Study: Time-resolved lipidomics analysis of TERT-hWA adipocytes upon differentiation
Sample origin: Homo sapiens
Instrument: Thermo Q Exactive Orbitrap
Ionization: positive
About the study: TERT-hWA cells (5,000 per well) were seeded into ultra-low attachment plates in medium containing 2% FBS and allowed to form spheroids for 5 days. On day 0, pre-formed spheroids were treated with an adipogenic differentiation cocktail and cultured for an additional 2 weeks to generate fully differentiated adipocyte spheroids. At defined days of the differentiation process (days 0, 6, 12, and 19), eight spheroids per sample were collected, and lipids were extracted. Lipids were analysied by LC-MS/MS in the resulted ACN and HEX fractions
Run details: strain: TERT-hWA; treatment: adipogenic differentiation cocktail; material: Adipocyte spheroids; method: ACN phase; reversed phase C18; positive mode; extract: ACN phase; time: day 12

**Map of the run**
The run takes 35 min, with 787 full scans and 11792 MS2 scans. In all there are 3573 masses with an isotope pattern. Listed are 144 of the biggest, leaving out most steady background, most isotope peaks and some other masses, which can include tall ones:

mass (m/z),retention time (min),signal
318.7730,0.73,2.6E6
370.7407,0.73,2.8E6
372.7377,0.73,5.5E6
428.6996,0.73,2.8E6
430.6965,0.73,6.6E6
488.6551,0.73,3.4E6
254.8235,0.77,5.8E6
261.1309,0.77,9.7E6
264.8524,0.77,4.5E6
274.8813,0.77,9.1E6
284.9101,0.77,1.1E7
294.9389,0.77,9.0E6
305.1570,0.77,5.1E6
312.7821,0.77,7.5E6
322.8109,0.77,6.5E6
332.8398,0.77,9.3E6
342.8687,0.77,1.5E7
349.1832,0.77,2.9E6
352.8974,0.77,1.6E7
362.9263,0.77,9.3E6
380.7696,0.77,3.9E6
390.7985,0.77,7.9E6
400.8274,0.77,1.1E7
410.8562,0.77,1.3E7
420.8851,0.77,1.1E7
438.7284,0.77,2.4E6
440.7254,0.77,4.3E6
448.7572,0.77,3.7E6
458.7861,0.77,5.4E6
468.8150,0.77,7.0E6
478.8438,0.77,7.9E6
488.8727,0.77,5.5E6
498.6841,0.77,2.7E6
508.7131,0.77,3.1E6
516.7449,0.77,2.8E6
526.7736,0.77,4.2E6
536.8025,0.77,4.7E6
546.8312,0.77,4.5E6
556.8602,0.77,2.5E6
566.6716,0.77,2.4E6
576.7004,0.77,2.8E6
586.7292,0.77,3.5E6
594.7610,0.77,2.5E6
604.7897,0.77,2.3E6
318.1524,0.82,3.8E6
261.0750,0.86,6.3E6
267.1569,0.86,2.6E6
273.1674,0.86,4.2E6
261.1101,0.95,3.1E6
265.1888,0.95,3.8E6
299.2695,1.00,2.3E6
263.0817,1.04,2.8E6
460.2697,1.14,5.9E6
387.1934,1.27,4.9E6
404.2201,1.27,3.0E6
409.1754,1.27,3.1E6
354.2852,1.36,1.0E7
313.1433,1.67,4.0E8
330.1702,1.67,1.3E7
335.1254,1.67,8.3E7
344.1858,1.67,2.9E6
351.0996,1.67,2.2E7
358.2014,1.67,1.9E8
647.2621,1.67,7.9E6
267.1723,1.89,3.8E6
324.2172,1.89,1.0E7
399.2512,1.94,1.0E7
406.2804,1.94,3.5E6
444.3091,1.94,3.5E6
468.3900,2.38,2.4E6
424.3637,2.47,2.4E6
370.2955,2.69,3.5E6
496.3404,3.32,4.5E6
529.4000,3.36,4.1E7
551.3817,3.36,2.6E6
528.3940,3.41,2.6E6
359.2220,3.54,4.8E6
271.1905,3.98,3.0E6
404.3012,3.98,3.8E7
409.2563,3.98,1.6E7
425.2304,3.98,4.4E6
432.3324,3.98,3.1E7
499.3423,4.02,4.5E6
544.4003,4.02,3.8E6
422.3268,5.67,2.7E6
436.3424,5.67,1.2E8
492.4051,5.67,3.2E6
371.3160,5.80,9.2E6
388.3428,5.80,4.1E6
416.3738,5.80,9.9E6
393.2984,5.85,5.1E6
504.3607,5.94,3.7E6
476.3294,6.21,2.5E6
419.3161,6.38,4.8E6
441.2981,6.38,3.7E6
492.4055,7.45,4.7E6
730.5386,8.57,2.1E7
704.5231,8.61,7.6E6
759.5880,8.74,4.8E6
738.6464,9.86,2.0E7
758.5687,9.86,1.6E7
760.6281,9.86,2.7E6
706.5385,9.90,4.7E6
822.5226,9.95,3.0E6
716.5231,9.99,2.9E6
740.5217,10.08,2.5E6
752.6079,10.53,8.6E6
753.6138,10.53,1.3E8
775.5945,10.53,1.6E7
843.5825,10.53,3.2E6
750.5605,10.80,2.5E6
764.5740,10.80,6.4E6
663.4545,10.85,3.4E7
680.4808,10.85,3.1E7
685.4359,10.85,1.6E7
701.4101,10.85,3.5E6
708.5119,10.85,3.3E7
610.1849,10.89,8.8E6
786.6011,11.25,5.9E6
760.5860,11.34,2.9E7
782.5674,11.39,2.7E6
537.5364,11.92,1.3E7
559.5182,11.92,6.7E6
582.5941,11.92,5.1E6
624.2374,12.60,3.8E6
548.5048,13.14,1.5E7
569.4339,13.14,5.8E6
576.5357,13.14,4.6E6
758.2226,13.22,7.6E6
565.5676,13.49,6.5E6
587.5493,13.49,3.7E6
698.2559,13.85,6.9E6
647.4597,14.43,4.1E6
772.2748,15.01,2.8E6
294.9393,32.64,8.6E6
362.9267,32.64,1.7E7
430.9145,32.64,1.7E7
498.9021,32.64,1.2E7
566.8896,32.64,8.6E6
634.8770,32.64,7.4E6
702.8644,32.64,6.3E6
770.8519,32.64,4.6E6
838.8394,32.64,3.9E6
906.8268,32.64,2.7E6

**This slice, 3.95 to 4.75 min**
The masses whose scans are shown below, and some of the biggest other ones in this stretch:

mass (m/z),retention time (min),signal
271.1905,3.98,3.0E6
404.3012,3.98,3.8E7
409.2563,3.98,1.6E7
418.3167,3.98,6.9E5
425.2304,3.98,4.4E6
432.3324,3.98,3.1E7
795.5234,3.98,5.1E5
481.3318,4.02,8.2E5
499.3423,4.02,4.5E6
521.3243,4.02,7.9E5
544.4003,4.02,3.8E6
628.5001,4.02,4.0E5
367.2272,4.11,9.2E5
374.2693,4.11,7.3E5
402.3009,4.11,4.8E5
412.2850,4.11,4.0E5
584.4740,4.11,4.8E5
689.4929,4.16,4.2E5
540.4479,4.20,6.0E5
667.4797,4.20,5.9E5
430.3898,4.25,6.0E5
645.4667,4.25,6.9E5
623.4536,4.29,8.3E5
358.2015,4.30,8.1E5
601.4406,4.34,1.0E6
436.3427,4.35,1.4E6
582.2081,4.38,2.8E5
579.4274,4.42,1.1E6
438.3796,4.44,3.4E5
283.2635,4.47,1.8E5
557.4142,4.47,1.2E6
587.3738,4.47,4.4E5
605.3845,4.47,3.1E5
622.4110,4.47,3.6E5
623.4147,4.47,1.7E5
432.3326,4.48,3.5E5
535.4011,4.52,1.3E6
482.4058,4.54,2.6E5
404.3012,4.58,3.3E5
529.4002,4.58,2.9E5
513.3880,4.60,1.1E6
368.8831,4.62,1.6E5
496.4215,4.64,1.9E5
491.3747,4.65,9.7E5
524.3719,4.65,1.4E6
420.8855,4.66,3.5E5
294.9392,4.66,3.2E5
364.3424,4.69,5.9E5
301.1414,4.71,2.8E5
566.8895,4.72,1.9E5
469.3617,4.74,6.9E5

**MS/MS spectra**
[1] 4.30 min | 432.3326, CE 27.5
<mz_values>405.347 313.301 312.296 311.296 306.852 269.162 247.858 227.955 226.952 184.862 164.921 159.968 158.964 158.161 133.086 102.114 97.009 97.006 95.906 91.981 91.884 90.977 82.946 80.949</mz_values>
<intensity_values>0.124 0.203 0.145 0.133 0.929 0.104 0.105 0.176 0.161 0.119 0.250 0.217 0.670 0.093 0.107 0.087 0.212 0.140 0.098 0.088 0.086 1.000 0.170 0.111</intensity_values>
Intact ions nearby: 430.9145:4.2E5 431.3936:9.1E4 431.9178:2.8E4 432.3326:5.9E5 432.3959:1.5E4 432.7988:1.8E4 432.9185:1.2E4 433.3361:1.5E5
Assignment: Tentative composition C23H46NO6+. This spectrum alone may not be enough to confirm it. Some main peaks are unassigned, so the spectrum may be mixed.

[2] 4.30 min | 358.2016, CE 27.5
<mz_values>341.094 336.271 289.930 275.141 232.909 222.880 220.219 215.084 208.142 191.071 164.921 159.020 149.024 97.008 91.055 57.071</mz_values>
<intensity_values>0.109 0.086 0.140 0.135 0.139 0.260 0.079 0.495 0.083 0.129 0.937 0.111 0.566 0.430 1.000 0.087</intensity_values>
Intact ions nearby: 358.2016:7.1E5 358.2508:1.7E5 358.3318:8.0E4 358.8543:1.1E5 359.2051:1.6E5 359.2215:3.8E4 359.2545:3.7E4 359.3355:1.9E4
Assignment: Tentative composition C21H28NO4+. This scan alone may not settle the call. Some main peaks are unassigned, so the spectrum may be mixed.

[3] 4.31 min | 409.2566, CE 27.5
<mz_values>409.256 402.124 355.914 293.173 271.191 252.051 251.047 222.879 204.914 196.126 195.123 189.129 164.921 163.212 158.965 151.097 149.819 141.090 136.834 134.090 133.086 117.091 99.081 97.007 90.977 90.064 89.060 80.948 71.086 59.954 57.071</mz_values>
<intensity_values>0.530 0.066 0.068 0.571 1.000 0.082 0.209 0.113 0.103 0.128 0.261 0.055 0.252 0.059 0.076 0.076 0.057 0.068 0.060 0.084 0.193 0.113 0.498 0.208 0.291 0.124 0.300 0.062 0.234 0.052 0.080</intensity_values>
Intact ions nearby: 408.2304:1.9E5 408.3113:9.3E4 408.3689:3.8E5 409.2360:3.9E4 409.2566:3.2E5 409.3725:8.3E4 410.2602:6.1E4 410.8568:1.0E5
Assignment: [M+Na]+ of C21H38O6; best candidate, uncertain: Tricaproin (C6:0), CCCCCC(=O)OCC(COC(=O)CCCCC)OC(=O)CCCCC.
Candidates for C21H38O6 [M+Na]+, with the chance of each:
- Tricaproin (C6:0), CCCCCC(=O)OCC(COC(=O)CCCCC)OC(=O)CCCCC: 61%
- 2,3-bis(2-ethylbutanoyloxy)propyl 2-ethylbutanoate, CCC(CC)C(=O)OCC(COC(=O)C(CC)CC)OC(=O)C(CC)CC: 6%
- 2,3-bis(2-methylpentanoyloxy)propyl 2-methylpentanoate, CCCC(C)C(=O)OCC(COC(=O)C(C)CCC)OC(=O)C(C)CCC: 6%
- not listed: 27%
Assigned peaks:
- m/z 57.071 C4H9+
- m/z 71.086 C5H11+
- m/z 99.081 C6H11O+
- m/z 117.091 C6H13O2+
- m/z 141.090 C6H14NaO2+
- m/z 151.097 C6H15O4+
- m/z 195.123 C8H19O5+
- m/z 271.191 C15H27O4+
- m/z 293.173 C15H26NaO4+
- m/z 409.256 C21H38NaO6+ precursor

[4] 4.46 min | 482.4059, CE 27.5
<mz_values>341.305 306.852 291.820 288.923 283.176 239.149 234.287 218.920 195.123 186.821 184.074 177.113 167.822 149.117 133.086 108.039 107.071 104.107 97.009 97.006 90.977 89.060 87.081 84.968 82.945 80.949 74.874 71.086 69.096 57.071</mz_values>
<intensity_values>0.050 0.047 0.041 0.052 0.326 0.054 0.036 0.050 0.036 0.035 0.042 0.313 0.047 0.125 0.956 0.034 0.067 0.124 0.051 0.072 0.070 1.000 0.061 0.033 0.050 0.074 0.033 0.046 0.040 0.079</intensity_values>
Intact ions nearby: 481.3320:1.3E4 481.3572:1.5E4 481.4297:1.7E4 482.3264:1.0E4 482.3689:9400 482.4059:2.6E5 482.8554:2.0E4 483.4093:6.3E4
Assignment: Likely formula C25H52O7 ([M+NH4]+, ion C25H56NO7+).
Candidates for C25H52O7 [M+NH4]+, with the chance of each:
- CCCCCCCCCCCCCOCCOCCOCCOCCOCCOCCO: 27%
- CCCCCCCCCCCC(C)OCCOCCOCCOCCOCCOCCO (in silico): 8%
- not listed: 65%
Assigned peaks:
- m/z 57.071 C4H9+
- m/z 71.086 C5H11+
- m/z 87.081 C5H11O+
- m/z 107.071 C4H11O3+
- m/z 149.117 C7H17O3+
- m/z 239.149 C10H23O6+
- m/z 283.176 C12H27O7+

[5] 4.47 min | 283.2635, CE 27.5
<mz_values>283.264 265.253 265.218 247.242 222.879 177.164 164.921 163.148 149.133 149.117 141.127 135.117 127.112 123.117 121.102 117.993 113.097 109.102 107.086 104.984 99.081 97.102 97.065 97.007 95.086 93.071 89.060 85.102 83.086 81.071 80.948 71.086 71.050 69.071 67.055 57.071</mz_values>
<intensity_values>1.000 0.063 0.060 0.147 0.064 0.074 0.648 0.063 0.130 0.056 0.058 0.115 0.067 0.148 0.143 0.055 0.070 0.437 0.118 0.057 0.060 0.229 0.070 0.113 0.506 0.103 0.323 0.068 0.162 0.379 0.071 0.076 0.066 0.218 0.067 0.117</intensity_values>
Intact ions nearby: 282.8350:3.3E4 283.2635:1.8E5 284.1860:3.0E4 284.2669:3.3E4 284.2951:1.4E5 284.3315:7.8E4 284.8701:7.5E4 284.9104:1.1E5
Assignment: Likely formula C18H34O2 ([M+H]+, ion C18H35O2+).
Assigned peaks:
- m/z 57.071 C4H9+
- m/z 67.055 C5H7+
- m/z 69.071 C5H9+
- m/z 71.050 C4H7O+
- m/z 71.086 C5H11+
- m/z 81.071 C6H9+
- m/z 83.086 C6H11+
- m/z 85.102 C6H13+
- m/z 93.071 C7H9+
- m/z 95.086 C7H11+
- m/z 97.065 C6H9O+
- m/z 97.102 C7H13+
- m/z 99.081 C6H11O+
- m/z 107.086 C8H11+
- m/z 109.102 C8H13+
- m/z 113.097 C7H13O+
- m/z 121.102 C9H13+
- m/z 123.117 C9H15+
- m/z 127.112 C8H15O+
- m/z 135.117 C10H15+
- m/z 141.127 C9H17O+
- m/z 149.133 C11H17+
- m/z 247.242 C18H31+ loss of 2 H2O
- m/z 265.253 C18H33O+ loss of H2O
- m/z 283.264 C18H35O2+ precursor

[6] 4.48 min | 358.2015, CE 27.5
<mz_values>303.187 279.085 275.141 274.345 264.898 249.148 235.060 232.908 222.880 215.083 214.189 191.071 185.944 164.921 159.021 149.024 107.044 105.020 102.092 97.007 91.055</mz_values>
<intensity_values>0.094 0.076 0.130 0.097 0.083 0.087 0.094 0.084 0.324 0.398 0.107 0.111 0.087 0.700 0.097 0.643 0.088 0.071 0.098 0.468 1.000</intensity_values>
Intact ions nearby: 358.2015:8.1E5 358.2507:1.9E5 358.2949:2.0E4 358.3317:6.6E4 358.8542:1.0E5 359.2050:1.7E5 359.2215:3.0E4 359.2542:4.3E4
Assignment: Tentative composition C21H28NO4+. This spectrum alone may not be enough to confirm it. Some main peaks are unassigned, so the spectrum may be mixed.

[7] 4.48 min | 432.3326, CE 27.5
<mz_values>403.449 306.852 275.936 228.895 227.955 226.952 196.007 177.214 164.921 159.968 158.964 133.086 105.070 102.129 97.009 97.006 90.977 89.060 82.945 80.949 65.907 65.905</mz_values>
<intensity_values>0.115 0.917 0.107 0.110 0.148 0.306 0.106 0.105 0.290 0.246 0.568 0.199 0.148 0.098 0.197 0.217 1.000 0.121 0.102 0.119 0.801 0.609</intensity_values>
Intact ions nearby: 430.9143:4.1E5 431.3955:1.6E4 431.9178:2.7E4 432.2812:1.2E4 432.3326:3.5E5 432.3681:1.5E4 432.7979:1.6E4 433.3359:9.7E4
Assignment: Tentative composition C23H46NO6+. This spectrum alone may not be enough to confirm it. Some main peaks are unassigned, so the spectrum may be mixed.

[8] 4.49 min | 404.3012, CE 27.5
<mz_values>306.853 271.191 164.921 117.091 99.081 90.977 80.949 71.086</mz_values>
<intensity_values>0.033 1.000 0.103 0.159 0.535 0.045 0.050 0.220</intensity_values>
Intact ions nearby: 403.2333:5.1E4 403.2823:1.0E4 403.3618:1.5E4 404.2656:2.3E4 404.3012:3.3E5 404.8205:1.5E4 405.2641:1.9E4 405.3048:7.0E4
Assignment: [M+NH4]+ of C21H38O6; best candidate, uncertain: Tricaproin (C6:0), CCCCCC(=O)OCC(COC(=O)CCCCC)OC(=O)CCCCC.
Candidates for C21H38O6 [M+NH4]+, with the chance of each:
- Tricaproin (C6:0), CCCCCC(=O)OCC(COC(=O)CCCCC)OC(=O)CCCCC: 62%
- not listed: 38%
Assigned peaks:
- m/z 71.086 C5H11+
- m/z 99.081 C6H11O+
- m/z 117.091 C6H13O2+
- m/z 271.191 C15H27O4+

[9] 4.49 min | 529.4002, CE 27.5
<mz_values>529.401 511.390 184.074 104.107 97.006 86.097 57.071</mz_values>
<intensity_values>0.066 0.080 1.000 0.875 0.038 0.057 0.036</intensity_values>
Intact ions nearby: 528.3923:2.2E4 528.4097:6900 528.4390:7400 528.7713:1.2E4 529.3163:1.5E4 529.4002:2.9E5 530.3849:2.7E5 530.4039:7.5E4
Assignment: Tentative formulas, best first: C32H53N2O4+ 0.89. The first would be C32H52N2O4 as [M+H]+. If C32H53N2O4+: peaks explained: 511.390 C32H51N2O3+, 104.107 C5H14NO+, 86.097 C5H12N+. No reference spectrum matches.

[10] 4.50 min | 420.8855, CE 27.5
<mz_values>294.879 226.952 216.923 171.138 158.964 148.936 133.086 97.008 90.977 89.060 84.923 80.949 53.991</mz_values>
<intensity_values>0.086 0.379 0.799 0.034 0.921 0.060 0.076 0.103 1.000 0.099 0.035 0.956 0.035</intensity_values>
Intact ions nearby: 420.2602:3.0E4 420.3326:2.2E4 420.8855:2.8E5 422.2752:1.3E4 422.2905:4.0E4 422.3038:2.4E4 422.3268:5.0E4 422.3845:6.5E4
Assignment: Reads as inorganic or metal-containing ion.

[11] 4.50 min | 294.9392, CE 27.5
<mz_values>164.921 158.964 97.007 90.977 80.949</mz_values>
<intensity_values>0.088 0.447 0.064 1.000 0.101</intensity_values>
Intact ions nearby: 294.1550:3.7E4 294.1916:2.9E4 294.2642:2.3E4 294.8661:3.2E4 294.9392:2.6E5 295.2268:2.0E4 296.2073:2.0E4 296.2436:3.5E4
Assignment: Reads as salt cluster ion.

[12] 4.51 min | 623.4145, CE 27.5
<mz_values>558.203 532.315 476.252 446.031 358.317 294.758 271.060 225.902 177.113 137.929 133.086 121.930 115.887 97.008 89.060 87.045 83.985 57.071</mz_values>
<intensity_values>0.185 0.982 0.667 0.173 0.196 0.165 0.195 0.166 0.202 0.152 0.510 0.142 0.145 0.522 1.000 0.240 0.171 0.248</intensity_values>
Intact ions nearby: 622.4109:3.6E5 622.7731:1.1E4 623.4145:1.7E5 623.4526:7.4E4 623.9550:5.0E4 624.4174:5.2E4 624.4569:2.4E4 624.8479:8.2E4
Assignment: Low-mass fragments fit 133.086 C6H13O3+, 89.060 C4H9O2+, 87.045 C4H7O2+. Commonly read as 133.086 (polyethylene glycol unit), 89.060 (polyethylene glycol unit), though other structures fit. Formula: undetermined. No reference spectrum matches.

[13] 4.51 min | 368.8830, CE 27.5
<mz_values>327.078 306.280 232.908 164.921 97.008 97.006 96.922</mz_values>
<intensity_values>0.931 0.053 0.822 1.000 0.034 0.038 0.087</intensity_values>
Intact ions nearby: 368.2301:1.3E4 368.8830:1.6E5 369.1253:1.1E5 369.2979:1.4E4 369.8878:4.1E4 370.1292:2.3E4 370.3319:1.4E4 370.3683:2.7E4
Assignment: Reads as inorganic or metal-containing ion. The spectrum may be mixed.

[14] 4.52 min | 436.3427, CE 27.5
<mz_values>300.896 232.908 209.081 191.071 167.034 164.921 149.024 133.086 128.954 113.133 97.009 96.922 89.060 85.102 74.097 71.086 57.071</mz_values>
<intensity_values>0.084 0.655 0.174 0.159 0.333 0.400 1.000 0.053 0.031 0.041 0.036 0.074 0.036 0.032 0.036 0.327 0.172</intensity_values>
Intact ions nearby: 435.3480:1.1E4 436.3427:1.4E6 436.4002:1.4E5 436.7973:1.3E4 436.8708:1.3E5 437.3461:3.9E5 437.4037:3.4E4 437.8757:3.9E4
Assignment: Tentatively Diisononyl phthalate, CC(C)CCCCCCOC(=O)c1ccccc1C(=O)OCCCCCCC(C)C or a related isomer (C26H42O4, [M+NH4]+).
Candidates for C26H42O4 [M+NH4]+, with the chance of each:
- Diisononyl phthalate, CC(C)CCCCCCOC(=O)c1ccccc1C(=O)OCCCCCCC(C)C: 27%
- 3-O-pentadecyl 1-O-propyl benzene-1,3-dicarboxylate, CCCCCCCCCCCCCCCOC(=O)c1cccc(C(=O)OCCC)c1: 3%
- Dinonyl phthalate, CCCCCCCCCOC(=O)c1ccccc1C(=O)OCCCCCCCCC: 3%
- Octyl decyl phthalate, CCCCCCCCCCOC(=O)c1ccccc1C(=O)OCCCCCCCC: 3%
- not listed: 64%
Assigned peaks:
- m/z 57.071 C4H9+
- m/z 71.086 C5H11+
- m/z 113.133 C8H17+
- m/z 149.024 C8H5O3+
- m/z 167.034 C8H7O4+
- m/z 191.071 C11H11O3+
- m/z 209.081 C11H13O4+

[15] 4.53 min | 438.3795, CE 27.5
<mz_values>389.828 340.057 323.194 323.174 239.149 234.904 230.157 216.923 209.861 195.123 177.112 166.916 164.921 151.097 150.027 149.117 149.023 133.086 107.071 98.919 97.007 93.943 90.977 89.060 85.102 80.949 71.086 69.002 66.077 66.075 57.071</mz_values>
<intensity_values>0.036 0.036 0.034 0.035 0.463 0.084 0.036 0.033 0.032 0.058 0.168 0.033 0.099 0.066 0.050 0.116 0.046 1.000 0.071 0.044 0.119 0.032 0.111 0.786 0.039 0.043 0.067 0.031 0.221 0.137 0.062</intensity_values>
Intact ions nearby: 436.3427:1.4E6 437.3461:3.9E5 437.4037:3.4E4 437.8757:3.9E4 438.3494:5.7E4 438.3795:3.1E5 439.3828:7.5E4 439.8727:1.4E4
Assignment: Likely formula C23H48O6 ([M+NH4]+, ion C23H52NO6+). Likely class: Organooxygen compounds.
Candidates for C23H48O6 [M+NH4]+, with the chance of each:
- 2-[2-[2-[2-(2-tridecoxyethoxy)ethoxy]ethoxy]ethoxy]ethanol, CCCCCCCCCCCCCOCCOCCOCCOCCOCCO: 13%
- CCCCCCCCCCCC(C)OCCOCCOCCOCCOCCO (in silico): 8%
- CCCCCCCC(CCCCC)OCCOCCOCCOCCOCCO: 3%
- not listed: 76%
Assigned peaks:
- m/z 57.071 C4H9+
- m/z 71.086 C5H11+
- m/z 107.071 C4H11O3+
- m/z 149.117 C7H17O3+
- m/z 151.097 C6H15O4+
- m/z 195.123 C8H19O5+
- m/z 239.149 C10H23O6+

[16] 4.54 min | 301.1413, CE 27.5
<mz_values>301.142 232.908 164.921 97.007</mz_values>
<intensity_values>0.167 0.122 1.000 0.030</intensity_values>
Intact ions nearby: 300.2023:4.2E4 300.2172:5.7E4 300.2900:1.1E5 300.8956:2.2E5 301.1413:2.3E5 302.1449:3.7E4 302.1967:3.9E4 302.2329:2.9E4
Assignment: Ion formula C16H22NaO4+; adduct and structure open. Another ion of the same compound would help confirm this. Some main peaks are unassigned, so the spectrum may be mixed. The spectrum may be mixed.

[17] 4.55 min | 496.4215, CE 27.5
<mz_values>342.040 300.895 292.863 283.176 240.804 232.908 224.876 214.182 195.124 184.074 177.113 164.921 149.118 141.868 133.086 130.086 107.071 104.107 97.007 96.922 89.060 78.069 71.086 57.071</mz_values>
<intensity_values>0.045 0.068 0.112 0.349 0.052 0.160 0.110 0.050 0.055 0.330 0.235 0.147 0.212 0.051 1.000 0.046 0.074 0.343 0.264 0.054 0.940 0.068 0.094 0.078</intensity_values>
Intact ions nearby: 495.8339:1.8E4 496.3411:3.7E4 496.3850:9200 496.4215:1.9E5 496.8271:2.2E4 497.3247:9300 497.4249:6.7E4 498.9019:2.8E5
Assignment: Low-mass fragments fit 149.118 C7H17O3+, 133.086 C6H13O3+, 107.071 C4H11O3+, 104.107 C5H14NO+, 89.060 C4H9O2+. Commonly read as 133.086 (polyethylene glycol unit), 104.107 (choline), 89.060 (polyethylene glycol unit), though other structures fit. Formula: undetermined. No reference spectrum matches.

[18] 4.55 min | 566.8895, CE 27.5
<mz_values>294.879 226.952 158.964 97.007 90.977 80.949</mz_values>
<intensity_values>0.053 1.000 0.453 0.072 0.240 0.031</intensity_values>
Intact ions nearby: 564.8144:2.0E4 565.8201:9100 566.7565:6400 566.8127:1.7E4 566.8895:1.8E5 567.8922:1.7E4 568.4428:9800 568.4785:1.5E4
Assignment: Reads as salt cluster ion.

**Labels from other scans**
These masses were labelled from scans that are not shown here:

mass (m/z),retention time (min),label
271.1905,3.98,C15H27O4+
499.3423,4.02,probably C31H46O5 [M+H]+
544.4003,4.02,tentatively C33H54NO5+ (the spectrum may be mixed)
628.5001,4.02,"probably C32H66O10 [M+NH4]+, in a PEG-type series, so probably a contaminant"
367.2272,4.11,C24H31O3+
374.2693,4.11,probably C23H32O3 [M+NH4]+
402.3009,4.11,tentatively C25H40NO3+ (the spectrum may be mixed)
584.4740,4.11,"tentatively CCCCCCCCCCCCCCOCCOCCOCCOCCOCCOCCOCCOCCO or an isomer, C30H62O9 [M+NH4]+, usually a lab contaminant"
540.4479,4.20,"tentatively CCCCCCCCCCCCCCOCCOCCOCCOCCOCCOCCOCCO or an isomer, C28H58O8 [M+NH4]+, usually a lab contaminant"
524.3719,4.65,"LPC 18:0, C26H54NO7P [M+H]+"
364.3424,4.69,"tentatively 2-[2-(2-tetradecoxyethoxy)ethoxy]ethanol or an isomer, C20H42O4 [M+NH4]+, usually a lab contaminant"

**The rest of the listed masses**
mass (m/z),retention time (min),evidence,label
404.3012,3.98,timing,"probably [M+NH4]+ of the molecule that gives 409.2563 (tentatively Tricaproin (C6:0)), often an added standard"
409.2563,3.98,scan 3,"tentatively Tricaproin (C6:0), C21H38O6 [M+Na]+, often an added standard"
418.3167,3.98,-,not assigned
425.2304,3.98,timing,"probably [M+K]+ of the molecule that gives 409.2563 (tentatively Tricaproin (C6:0)), often an added standard"
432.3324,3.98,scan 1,tentatively C23H46NO6+ (the spectrum may be mixed)
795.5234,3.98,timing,"probably [2M+Na]+ of the molecule that gives 409.2563 (tentatively Tricaproin (C6:0)), often an added standard"
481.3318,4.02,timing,probably [M+H-H2O]+ of the molecule that gives 499.3423 (C31H46O5)
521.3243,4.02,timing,probably [M+Na]+ of the molecule that gives 499.3423 (C31H46O5)
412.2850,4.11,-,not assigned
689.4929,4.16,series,"probably an ethoxylated polymer, one of a series with steps of C2H4O"
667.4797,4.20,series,"probably an ethoxylated polymer, one of a series with steps of C2H4O"
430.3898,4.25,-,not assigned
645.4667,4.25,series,"probably an ethoxylated polymer, one of a series with steps of C2H4O"
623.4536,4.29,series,"probably an ethoxylated polymer, one of a series with steps of C2H4O"
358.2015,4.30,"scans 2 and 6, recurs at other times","tentatively C21H28NO4+ (the spectrum may be mixed) (perhaps background, or a peak's tail)"
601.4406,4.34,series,"probably an ethoxylated polymer, one of a series with steps of C2H4O"
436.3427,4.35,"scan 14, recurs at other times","tentatively Diisononyl phthalate or an isomer, C26H42O4 [M+NH4]+, usually a lab contaminant (perhaps background, or a peak's tail)"
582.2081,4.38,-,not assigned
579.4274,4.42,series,"probably an ethoxylated polymer, one of a series with steps of C2H4O"
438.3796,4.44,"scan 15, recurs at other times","probably C23H48O6 [M+NH4]+ (perhaps background, or a peak's tail)"
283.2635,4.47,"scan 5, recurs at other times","probably C18H34O2 [M+H]+ (perhaps background, or a peak's tail)"
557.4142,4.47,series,"probably an ethoxylated polymer, one of a series with steps of C2H4O"
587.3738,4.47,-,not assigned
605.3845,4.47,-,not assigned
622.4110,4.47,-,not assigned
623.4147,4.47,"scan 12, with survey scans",probably an isotope peak of 622.4110
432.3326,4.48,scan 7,tentatively C23H46NO6+ (the spectrum may be mixed)
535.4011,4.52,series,"probably an ethoxylated polymer, one of a series with steps of C2H4O"
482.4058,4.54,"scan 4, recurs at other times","probably C25H52O7 [M+NH4]+ (perhaps background, or a peak's tail)"
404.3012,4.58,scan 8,"tentatively Tricaproin (C6:0), C21H38O6 [M+NH4]+, often an added standard"
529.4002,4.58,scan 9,not assigned
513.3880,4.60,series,"probably an ethoxylated polymer, one of a series with steps of C2H4O"
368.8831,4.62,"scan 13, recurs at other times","probably an inorganic or metal-containing ion (perhaps background, or a peak's tail)"
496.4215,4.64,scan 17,not assigned
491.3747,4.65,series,"probably an ethoxylated polymer, one of a series with steps of C2H4O"
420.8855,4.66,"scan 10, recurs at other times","probably an inorganic or metal-containing ion (perhaps background, or a peak's tail)"
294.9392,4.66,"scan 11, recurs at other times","probably a salt cluster ion (perhaps background, or a peak's tail)"
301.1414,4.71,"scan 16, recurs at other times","probably C16H22NaO4+ (the spectrum may be mixed) (perhaps background, or a peak's tail)"
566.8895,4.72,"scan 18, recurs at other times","probably a salt cluster ion (perhaps background, or a peak's tail)"
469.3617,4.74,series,"probably an ethoxylated polymer, one of a series with steps of C2H4O"

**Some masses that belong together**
- At 3.98 min, 4 masses probably come from one molecule, tentatively Tricaproin (C6:0) (C21H38O6), often an added standard: 409.2563 [M+Na]+, 404.3012 [M+NH4]+, 425.2304 [M+K]+ and 795.5234 [2M+Na]+.
- At 4.02 min, 3 masses probably come from one molecule, C31H46O5: 499.3423 [M+H]+, 521.3243 [M+Na]+ and 481.3318 [M+H-H2O]+.